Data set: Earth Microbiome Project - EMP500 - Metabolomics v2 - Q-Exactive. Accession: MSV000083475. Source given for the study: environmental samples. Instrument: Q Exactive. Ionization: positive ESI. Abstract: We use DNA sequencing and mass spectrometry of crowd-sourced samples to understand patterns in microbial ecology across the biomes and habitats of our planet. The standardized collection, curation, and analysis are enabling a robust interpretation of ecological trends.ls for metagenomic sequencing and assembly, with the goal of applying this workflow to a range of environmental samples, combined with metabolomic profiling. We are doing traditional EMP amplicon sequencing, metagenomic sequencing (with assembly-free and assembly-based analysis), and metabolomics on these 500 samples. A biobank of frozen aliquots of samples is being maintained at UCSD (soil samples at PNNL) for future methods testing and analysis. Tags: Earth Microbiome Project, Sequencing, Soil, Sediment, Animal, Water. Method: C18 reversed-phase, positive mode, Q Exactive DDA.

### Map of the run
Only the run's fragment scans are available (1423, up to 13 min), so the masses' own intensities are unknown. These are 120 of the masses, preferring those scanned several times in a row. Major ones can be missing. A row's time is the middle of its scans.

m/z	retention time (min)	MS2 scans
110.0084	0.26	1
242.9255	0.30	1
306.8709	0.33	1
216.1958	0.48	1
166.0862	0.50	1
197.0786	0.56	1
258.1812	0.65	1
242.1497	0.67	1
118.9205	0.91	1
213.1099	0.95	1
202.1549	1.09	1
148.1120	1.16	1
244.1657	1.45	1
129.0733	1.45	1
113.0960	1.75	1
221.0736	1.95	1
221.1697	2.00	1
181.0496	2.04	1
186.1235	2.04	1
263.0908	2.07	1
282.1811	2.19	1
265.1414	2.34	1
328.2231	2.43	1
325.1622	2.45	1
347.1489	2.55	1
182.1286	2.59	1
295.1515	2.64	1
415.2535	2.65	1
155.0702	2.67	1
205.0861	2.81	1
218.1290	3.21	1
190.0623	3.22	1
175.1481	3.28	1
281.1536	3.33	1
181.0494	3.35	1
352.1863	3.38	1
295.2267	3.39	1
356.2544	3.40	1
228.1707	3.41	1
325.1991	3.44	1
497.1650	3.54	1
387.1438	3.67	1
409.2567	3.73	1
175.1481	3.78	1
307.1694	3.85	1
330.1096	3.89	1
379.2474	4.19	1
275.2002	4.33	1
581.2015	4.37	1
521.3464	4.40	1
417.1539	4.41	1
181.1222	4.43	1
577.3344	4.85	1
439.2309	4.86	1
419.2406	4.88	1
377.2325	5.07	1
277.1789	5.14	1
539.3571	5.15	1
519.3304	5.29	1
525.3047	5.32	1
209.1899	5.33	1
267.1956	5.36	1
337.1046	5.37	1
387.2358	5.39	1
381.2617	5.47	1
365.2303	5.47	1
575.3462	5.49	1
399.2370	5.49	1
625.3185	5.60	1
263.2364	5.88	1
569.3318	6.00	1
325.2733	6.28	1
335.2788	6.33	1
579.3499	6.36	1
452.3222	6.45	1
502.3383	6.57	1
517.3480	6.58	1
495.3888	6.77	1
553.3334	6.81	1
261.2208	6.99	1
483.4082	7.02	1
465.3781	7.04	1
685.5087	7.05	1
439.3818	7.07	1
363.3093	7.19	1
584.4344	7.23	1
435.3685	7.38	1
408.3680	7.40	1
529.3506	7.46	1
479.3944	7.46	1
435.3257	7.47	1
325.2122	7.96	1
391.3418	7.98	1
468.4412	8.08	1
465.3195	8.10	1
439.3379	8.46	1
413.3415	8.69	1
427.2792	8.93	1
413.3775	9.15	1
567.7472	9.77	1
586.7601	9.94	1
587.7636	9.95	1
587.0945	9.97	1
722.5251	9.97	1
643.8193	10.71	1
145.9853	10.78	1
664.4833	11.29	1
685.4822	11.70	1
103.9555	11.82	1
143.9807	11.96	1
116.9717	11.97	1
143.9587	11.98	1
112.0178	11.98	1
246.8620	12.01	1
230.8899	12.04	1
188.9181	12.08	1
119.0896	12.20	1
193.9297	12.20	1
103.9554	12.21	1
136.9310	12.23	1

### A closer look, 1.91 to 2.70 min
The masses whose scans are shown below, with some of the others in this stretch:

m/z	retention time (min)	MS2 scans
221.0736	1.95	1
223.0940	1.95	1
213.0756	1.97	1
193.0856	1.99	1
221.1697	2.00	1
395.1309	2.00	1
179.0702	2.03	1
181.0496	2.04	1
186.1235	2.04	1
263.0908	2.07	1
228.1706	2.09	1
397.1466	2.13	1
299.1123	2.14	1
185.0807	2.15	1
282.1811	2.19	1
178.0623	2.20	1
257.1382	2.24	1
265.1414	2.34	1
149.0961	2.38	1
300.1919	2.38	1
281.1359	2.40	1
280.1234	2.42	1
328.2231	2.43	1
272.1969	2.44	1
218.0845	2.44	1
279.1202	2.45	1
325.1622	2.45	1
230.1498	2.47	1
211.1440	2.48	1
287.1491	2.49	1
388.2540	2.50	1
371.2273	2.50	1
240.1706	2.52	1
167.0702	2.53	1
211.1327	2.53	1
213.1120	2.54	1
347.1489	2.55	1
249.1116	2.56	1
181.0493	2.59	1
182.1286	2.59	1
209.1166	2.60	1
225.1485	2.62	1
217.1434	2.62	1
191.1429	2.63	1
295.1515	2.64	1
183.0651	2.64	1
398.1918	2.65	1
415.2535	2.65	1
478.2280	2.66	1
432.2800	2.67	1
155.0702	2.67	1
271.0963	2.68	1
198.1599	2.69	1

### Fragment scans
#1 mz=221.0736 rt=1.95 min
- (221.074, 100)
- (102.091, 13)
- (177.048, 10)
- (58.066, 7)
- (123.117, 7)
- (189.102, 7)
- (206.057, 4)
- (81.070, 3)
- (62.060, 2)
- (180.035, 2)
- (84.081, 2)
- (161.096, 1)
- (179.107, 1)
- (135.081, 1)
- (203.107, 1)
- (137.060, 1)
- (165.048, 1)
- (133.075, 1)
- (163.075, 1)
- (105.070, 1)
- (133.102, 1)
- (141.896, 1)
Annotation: Tentative composition C11H13N2OS+. Confidence 0.51.
Annotated peaks:
  58.066 C3H8N+
  62.060 C2H8NO+
  81.070 C6H9+
  84.081 C5H10N+
  105.070 C8H9+
  133.075 C8H9N2+
  133.102 C10H13+
  135.081 C9H11O+
  161.096 C11H13O+
  165.048 C8H9N2S+
  177.048 C9H9N2S+
  180.035 C8H8N2OS+•
  189.102 C11H13N2O+
  221.074 precursor

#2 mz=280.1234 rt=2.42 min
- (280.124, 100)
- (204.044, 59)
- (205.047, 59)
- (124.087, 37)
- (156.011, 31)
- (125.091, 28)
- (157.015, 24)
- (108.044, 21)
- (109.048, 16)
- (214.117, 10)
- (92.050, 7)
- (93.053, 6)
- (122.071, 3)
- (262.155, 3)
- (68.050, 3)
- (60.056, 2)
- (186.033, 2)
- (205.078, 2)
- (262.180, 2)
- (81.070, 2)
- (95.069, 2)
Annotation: Fragments with one fitting formula: 124.087 C6H10N3+, 122.071 C6H8N3+, 68.050 C4H6N+.

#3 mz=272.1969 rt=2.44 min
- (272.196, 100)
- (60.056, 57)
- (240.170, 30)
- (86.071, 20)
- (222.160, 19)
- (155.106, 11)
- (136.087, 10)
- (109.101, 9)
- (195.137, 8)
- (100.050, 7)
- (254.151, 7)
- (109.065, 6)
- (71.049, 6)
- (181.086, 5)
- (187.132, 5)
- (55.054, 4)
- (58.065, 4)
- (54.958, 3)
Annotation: Neutral losses: CH4O to 240.170. Formula candidates: C13H26N3O3+ 0.80. Top candidate: [M+H]+ of C13H25N3O3. If C13H26N3O3+: assigned product ions: 240.170 C12H22N3O2+, 222.160 C12H20N3O+, 195.137 C12H19O2+, 155.106 C9H15O2+, 136.087 C7H10N3+, 109.101 C8H13+, 109.065 C7H9O+, 100.050 C3H6N3O+, 86.071 C3H8N3+, 71.049 C4H7O+, 58.065 C3H8N+, 55.054 C4H7+.

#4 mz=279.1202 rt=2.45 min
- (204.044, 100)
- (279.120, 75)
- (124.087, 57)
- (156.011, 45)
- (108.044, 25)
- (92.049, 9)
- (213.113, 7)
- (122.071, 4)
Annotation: Ion formula C13H20NaO5+; adduct and structure open. This ion alone may not settle the call.

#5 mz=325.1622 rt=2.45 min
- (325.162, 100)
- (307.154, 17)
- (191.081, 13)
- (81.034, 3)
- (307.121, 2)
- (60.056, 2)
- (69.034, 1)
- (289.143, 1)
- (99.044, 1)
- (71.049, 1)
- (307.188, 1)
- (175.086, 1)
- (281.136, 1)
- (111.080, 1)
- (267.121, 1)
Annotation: Reads as metal adduct ion. Confidence 0.65.

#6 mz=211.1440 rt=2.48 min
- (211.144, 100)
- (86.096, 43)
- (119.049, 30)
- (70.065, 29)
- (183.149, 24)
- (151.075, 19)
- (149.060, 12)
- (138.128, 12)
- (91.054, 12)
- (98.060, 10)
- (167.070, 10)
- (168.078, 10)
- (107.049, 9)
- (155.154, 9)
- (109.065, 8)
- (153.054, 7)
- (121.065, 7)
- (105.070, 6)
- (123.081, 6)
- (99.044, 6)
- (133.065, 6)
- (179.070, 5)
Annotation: [M+H]+ of C11H18N2O2; probably Cyclo(proline-leucine), CC(C)CC1NC(=O)C2CCCN2C1=O or a near isomer. Confidence 0.78. Likely class: Carboxylic acids and derivatives.
Annotated peaks:
  70.065 C4H8N+
  86.096 C5H12N+
  91.054 C7H7+
  98.060 C5H8NO+
  99.044 C5H7O2+
  105.070 C8H9+
  107.049 C7H7O+
  109.065 C7H9O+
  119.049 C8H7O+
  121.065 C8H9O+
  123.081 C8H11O+
  133.065 C9H9O+
  138.128 C9H16N+
  151.075 C9H11O2+
  155.154 C9H19N2+
  183.149 C10H19N2O+
  211.144 precursor

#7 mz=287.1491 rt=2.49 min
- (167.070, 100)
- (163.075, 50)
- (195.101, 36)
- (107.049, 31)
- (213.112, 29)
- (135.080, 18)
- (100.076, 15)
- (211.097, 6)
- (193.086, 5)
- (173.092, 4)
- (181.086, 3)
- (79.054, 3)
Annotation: Tentatively COc1cc(CCCO)cc(OC)c1OC(CO)CO (C14H22O6, [M+H]+). Confidence 0.67.
Annotated peaks:
  107.049 C7H7O+
  135.080 C9H11O+
  167.070 C9H11O3+
  193.086 C11H13O3+
  195.101 C11H15O3+
  211.097 C11H15O4+
  213.112 C11H17O4+
Chance of each structure for C14H22O6 [M+H]+:
  COc1cc(CCCO)cc(OC)c1OC(CO)CO 0.67
  none of these 0.33

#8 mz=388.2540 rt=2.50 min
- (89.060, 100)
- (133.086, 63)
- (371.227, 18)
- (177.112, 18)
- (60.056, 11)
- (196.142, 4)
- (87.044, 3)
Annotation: Likely Octaethylene glycol, OCCOCCOCCOCCOCCOCCOCCOCCO (C16H34O9, [M+NH4]+). Confidence 0.90.
Annotated peaks:
  89.060 C4H9O2+ (*CCOCCO)
  133.086 C6H13O3+ (*CCOCCOCCO)
  177.112 C8H17O4+ (*CCOCCOCCOCCO)
  371.227 C16H35O9+
Chance of each structure for C16H34O9 [M+NH4]+:
  Octaethylene glycol, OCCOCCOCCOCCOCCOCCOCCOCCO 0.90
  none of these 0.10

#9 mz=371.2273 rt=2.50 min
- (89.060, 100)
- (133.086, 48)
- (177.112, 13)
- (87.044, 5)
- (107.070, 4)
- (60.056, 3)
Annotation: Comes out with scan 8, and together they fit one molecule, C16H34O9, as [M+NH4]+ there and [M+H]+ here. That would make the ion C16H35O9+.
Annotated peaks:
  87.044 C4H7O2+
  89.060 C4H9O2+
  107.070 C4H11O3+
  133.086 C6H13O3+
  177.112 C8H17O4+

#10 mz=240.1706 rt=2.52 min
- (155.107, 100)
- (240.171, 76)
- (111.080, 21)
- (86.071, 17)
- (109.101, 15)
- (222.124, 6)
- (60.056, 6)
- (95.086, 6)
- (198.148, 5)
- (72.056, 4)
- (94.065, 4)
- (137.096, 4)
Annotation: Ion formula C12H22N3O2+; adduct and structure open. Confidence 0.95.
Annotated peaks:
  86.071 C3H8N3+
  95.086 C7H11+
  109.101 C8H13+
  111.080 C7H11O+
  155.107 C9H15O2+
  198.148 C11H20NO2+
  240.171 precursor

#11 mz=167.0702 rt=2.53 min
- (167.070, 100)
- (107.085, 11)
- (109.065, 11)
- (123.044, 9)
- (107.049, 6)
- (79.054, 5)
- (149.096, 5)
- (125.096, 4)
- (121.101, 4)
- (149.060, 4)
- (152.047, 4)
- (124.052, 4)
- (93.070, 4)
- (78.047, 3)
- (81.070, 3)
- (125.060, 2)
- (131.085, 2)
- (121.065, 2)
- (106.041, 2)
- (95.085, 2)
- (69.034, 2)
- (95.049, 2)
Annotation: Ion formula C9H11O3+; adduct and structure open. Possibly formed in the source. Confidence 1.00.
Annotated peaks:
  69.034 C4H5O+
  78.047 C6H6+•
  79.054 C6H7+
  81.070 C6H9+
  93.070 C7H9+
  95.049 C6H7O+
  95.085 C7H11+
  106.041 C7H6O+•
  107.049 C7H7O+
  109.065 C7H9O+
  121.065 C8H9O+
  123.044 C7H7O2+
  124.052 C7H8O2+•
  125.060 C7H9O2+
  149.060 C9H9O2+
  152.047 C8H8O3+•
  167.070 precursor

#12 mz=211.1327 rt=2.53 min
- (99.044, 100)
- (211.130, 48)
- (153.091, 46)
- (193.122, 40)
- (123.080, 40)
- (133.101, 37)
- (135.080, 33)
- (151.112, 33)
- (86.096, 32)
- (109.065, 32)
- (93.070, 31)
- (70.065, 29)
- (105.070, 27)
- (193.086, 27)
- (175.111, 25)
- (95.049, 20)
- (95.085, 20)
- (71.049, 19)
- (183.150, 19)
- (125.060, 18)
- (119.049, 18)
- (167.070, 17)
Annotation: Neutral losses: H2O to 193.122, 2 H2O to 175.111, C2H4O2 to 151.112. Fragments with one fitting formula: 167.070 C9H11O3+, 151.112 C10H15O+, 135.080 C9H11O+, 133.101 C10H13+, 125.060 C7H9O2+, 123.080 C8H11O+, 109.065 C7H9O+, 105.070 C8H9+, 99.044 C5H7O2+, 95.085 C7H11+, 95.049 C6H7O+, 93.070 C7H9+, 86.096 C5H12N+, 71.049 C4H7O+.

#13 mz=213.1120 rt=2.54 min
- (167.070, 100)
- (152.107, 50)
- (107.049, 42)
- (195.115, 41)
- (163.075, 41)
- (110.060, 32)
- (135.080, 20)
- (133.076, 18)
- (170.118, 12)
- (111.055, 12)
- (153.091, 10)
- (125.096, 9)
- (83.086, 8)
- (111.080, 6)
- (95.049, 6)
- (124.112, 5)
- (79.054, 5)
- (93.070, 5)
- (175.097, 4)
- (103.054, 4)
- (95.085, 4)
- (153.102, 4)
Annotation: Likely formula C11H16O4 ([M+H]+, ion C11H17O4+). Confidence 0.99. Likely class: Phenols.
Annotated peaks:
  79.054 C6H7+
  83.086 C6H11+
  93.070 C7H9+
  95.049 C6H7O+
  95.085 C7H11+
  103.054 C8H7+
  107.049 C7H7O+
  111.080 C7H11O+
  125.096 C8H13O+
  135.080 C9H11O+
  153.091 C9H13O2+
  163.075 C10H11O2+
  167.070 C9H11O3+
  175.097 C8H15O4+
Chance of each structure for C11H16O4 [M+H]+:
  4-(3-hydroxypropyl)-2,6-dimethoxyphenol, COc1cc(CCCO)cc(OC)c1O 0.22
  4-[(2S)-2-hydroxypropyl]-2,6-dimethoxyphenol, COc1cc(CC(C)O)cc(OC)c1O 0.06
  none of these 0.72

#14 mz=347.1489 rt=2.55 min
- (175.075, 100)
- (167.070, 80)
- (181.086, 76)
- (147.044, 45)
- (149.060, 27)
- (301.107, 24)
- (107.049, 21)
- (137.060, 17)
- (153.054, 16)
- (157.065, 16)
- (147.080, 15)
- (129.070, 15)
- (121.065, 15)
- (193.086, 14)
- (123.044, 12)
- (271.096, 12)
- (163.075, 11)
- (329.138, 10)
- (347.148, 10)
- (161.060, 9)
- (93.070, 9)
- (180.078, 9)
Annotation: Ion formula C19H23O6+; adduct and structure open. Confidence 1.00.
Annotated peaks:
  93.070 C7H9+
  107.049 C7H7O+
  121.065 C8H9O+
  123.044 C7H7O2+
  129.070 C10H9+
  137.060 C8H9O2+
  147.044 C9H7O2+
  147.080 C10H11O+
  149.060 C9H9O2+
  153.054 C8H9O3+
  157.065 C11H9O+
  161.060 C10H9O2+
  163.075 C10H11O2+
  167.070 C9H11O3+
  175.075 C11H11O2+
  181.086 C10H13O3+
  193.086 C11H13O3+
  271.096 C16H15O4+
  301.107 C17H17O5+
  329.138 C19H21O5+
  347.148 precursor

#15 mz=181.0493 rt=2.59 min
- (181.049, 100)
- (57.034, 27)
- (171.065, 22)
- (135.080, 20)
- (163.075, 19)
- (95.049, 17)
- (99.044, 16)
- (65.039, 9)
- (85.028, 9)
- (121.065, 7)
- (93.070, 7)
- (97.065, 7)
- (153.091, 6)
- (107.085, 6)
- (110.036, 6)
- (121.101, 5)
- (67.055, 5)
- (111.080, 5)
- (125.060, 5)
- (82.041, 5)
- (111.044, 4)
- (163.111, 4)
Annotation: Tentatively Syringic acid, COc1cc(C(=O)O)cc(OC)c1O (C9H10O5, [M+H-H2O]+). Confidence 0.51.
Annotated peaks:
  57.034 C3H5O+
  65.039 C5H5+
  67.055 C5H7+
  85.028 C4H5O2+
  93.070 C7H9+
  95.049 C6H7O+
  97.065 C6H9O+
  99.044 C5H7O2+
  110.036 C6H6O2+•
  111.044 C6H7O2+
  125.060 C7H9O2+
  181.049 precursor
Chance of each structure for C9H10O5 [M+H-H2O]+:
  Syringic acid, COc1cc(C(=O)O)cc(OC)c1O 0.51
  3-Hydroxy-4,5-dimethoxybenzoic acid, COc1cc(C(=O)O)cc(O)c1OC 0.04
  none of these 0.45

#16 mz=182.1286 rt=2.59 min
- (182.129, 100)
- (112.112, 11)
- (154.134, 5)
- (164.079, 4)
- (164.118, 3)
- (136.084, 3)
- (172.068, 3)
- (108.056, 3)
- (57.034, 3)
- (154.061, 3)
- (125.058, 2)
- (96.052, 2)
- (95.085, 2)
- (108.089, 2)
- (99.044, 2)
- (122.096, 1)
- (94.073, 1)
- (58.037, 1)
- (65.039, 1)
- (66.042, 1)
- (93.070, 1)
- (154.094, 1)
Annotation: Likely formula C9H15N3O ([M+H]+, ion C9H16N3O+). Confidence 0.85.
Annotated peaks:
  57.034 C3H5O+
  65.039 C5H5+
  93.070 C7H9+
  95.085 C7H11+
  108.056 C5H6N3+
  112.112 C7H14N+
  122.096 C8H12N+
  125.058 C5H7N3O+•
  154.134 C8H16N3+
  164.118 C9H14N3+
  182.129 precursor

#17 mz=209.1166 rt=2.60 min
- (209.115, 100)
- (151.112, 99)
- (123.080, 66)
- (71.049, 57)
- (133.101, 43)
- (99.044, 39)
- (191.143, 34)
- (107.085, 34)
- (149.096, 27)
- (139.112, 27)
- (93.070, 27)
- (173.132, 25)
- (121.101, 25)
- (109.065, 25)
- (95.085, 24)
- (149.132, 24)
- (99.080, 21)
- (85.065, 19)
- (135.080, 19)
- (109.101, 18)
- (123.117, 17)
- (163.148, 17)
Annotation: Neutral losses: C2H4O2 to 149.096, C3H2O3 to 123.117. Formula candidates: C12H17O3+ 0.88. If C12H17O3+: peaks explained: 151.112 C10H15O+, 149.096 C10H13O+, 139.112 C9H15O+, 135.080 C9H11O+, 133.101 C10H13+, 123.117 C9H15+, 123.080 C8H11O+, 121.101 C9H13+, 109.101 C8H13+, 109.065 C7H9O+, 107.085 C8H11+, 99.080 C6H11O+, 99.044 C5H7O2+, 95.085 C7H11+, 93.070 C7H9+, 85.065 C5H9O+, 71.049 C4H7O+.

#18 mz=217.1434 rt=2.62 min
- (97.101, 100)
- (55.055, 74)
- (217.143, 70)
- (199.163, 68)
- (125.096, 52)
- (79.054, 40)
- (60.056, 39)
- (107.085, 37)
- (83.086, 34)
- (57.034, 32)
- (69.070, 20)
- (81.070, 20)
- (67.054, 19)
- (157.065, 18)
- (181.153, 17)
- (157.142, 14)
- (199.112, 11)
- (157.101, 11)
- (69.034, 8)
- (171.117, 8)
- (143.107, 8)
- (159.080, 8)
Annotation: A weak lead: MG 8:0;O, C11H22O5, [M+H-H2O]+. Confidence 0.81.
Annotated peaks:
  55.055 C4H7+
  57.034 C3H5O+
  67.054 C5H7+
  69.034 C4H5O+
  69.070 C5H9+
  79.054 C6H7+
  81.070 C6H9+
  83.086 C6H11+
  97.101 C7H13+
  107.085 C8H11+
  125.096 C8H13O+
  143.107 C8H15O2+
  217.143 precursor

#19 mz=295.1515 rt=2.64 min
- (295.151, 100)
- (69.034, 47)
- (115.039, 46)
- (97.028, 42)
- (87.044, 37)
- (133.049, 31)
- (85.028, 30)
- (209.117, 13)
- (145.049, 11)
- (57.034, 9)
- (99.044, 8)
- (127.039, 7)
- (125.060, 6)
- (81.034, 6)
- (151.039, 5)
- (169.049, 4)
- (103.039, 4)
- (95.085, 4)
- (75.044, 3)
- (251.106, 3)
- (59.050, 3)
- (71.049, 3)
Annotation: Tentative composition C14H24NaO5+. This ion alone may not settle the call. Confidence 0.72.
Annotated peaks:
  57.034 C3H5O+
  59.050 C3H7O+
  69.034 C4H5O+
  71.049 C4H7O+
  75.044 C3H7O2+
  81.034 C5H5O+
  85.028 C4H5O2+
  87.044 C4H7O2+
  95.085 C7H11+
  97.028 C5H5O2+
  99.044 C5H7O2+
  103.039 C4H7O3+
  115.039 C5H7O3+
  125.060 C7H9O2+
  127.039 C6H7O3+
  133.049 C5H9O4+
  145.049 C6H9O4+
  151.039 C8H7O3+
  169.049 C8H9O4+
  209.117 C12H17O3+
  295.151 precursor

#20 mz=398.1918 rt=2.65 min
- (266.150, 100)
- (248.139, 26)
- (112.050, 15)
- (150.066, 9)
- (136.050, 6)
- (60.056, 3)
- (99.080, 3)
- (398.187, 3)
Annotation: Tentative composition C18H28N3O7+. This ion alone may not settle the call. Confidence 0.57.
Annotated peaks:
  112.050 C4H6N3O+
  136.050 C6H6N3O+
  150.066 C7H8N3O+
  248.139 C13H18N3O2+
  266.150 C13H20N3O3+

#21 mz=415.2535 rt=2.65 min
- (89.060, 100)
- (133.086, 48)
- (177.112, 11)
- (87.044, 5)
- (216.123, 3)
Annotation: Best structure, with high confidence: Nonaethylene glycol, OCCOCCOCCOCCOCCOCCOCCOCCOCCO (C18H38O10, [M+H]+). Confidence 0.91.
Annotated peaks:
  87.044 C4H7O2+
  89.060 C4H9O2+ (*CCOCCO)
  133.086 C6H13O3+ (*CCOCCOCCO)
  177.112 C8H17O4+ (*CCOCCOCCOCCO)
Chance of each structure for C18H38O10 [M+H]+:
  Nonaethylene glycol, OCCOCCOCCOCCOCCOCCOCCOCCOCCO 0.91
  none of these 0.09

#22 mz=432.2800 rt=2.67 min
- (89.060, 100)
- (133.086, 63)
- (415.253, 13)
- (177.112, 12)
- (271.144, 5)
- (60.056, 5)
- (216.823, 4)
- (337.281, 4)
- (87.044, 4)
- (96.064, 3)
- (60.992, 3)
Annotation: Elutes with scan 21, and the two masses fit one molecule, C18H38O10, as [M+H]+ there and [M+NH4]+ here. Likely Nonaethylene glycol, OCCOCCOCCOCCOCCOCCOCCOCCOCCO (C18H38O10, [M+NH4]+). Confidence 0.87.
Annotated peaks:
  89.060 C4H9O2+ (*CCOCCO)
  133.086 C6H13O3+ (*CCOCCOCCO)
  177.112 C8H17O4+ (*CCOCCOCCOCCO)
  415.253 C18H39O10+
Chance of each structure for C18H38O10 [M+NH4]+:
  Nonaethylene glycol, OCCOCCOCCOCCOCCOCCOCCOCCOCCO 0.87
  none of these 0.13

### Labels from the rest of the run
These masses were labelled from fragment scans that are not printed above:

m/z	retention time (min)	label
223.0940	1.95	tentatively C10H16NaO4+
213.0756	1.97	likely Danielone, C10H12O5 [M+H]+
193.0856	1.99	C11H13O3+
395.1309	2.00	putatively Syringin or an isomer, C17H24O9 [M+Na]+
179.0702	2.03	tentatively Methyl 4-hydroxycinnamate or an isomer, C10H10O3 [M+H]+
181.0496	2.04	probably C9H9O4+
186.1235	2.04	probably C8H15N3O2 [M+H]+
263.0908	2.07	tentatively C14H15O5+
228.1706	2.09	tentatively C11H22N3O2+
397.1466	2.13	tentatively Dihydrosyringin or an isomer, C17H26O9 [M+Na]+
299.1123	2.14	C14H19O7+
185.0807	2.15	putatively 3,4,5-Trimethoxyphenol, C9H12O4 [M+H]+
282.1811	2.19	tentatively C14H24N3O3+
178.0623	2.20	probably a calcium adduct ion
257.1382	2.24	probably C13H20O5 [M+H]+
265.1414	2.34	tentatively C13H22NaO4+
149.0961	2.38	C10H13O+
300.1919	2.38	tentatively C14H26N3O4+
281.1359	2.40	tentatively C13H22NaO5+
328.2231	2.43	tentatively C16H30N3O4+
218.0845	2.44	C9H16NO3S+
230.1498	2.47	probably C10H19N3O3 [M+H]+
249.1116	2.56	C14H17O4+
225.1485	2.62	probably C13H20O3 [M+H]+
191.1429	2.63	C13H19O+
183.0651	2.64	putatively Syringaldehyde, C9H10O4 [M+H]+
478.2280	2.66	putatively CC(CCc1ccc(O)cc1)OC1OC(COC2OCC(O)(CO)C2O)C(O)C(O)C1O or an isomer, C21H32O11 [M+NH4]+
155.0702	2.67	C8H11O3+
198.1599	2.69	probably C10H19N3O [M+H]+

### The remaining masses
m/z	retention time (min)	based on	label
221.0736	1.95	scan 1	tentatively C11H13N2OS+
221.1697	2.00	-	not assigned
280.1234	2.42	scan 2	not assigned
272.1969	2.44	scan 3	not assigned
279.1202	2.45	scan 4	probably C13H20NaO5+
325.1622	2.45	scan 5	probably a metal adduct ion
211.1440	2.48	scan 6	likely Cyclo(proline-leucine) or an isomer, C11H18N2O2 [M+H]+
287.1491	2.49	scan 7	tentatively COc1cc(CCCO)cc(OC)c1OC(CO)CO, C14H22O6 [M+H]+
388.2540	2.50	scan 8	likely Octaethylene glycol, C16H34O9 [M+NH4]+, usually a lab contaminant
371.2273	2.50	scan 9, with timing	probably [M+H]+ of the molecule that gives 388.2540 (likely Octaethylene glycol), usually a lab contaminant
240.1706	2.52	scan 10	C12H22N3O2+
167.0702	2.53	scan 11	C9H11O3+
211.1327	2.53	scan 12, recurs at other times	not assigned (perhaps background, or a peak's tail)
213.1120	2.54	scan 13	probably C11H16O4 [M+H]+
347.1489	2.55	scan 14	C19H23O6+
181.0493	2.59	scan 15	tentatively Syringic acid, C9H10O5 [M+H-H2O]+
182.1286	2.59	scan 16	probably C9H15N3O [M+H]+
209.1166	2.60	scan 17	not assigned
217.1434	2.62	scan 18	tentatively MG 8:0;O, C11H22O5 [M+H-H2O]+
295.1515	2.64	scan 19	tentatively C14H24NaO5+
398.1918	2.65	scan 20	tentatively C18H28N3O7+
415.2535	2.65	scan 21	Nonaethylene glycol, C18H38O10 [M+H]+, usually a lab contaminant
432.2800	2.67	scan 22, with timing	probably [M+NH4]+ of the molecule that gives 415.2535 (Nonaethylene glycol), usually a lab contaminant
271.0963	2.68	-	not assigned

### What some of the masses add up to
- At 2.50 min, 2 masses probably come from one molecule, likely Octaethylene glycol (C16H34O9), usually a lab contaminant: 388.2540 [M+NH4]+ and 371.2273 [M+H]+.
- At 2.65 min, 2 masses probably come from one molecule, Nonaethylene glycol (C18H38O10), usually a lab contaminant: 415.2535 [M+H]+ and 432.2800 [M+NH4]+.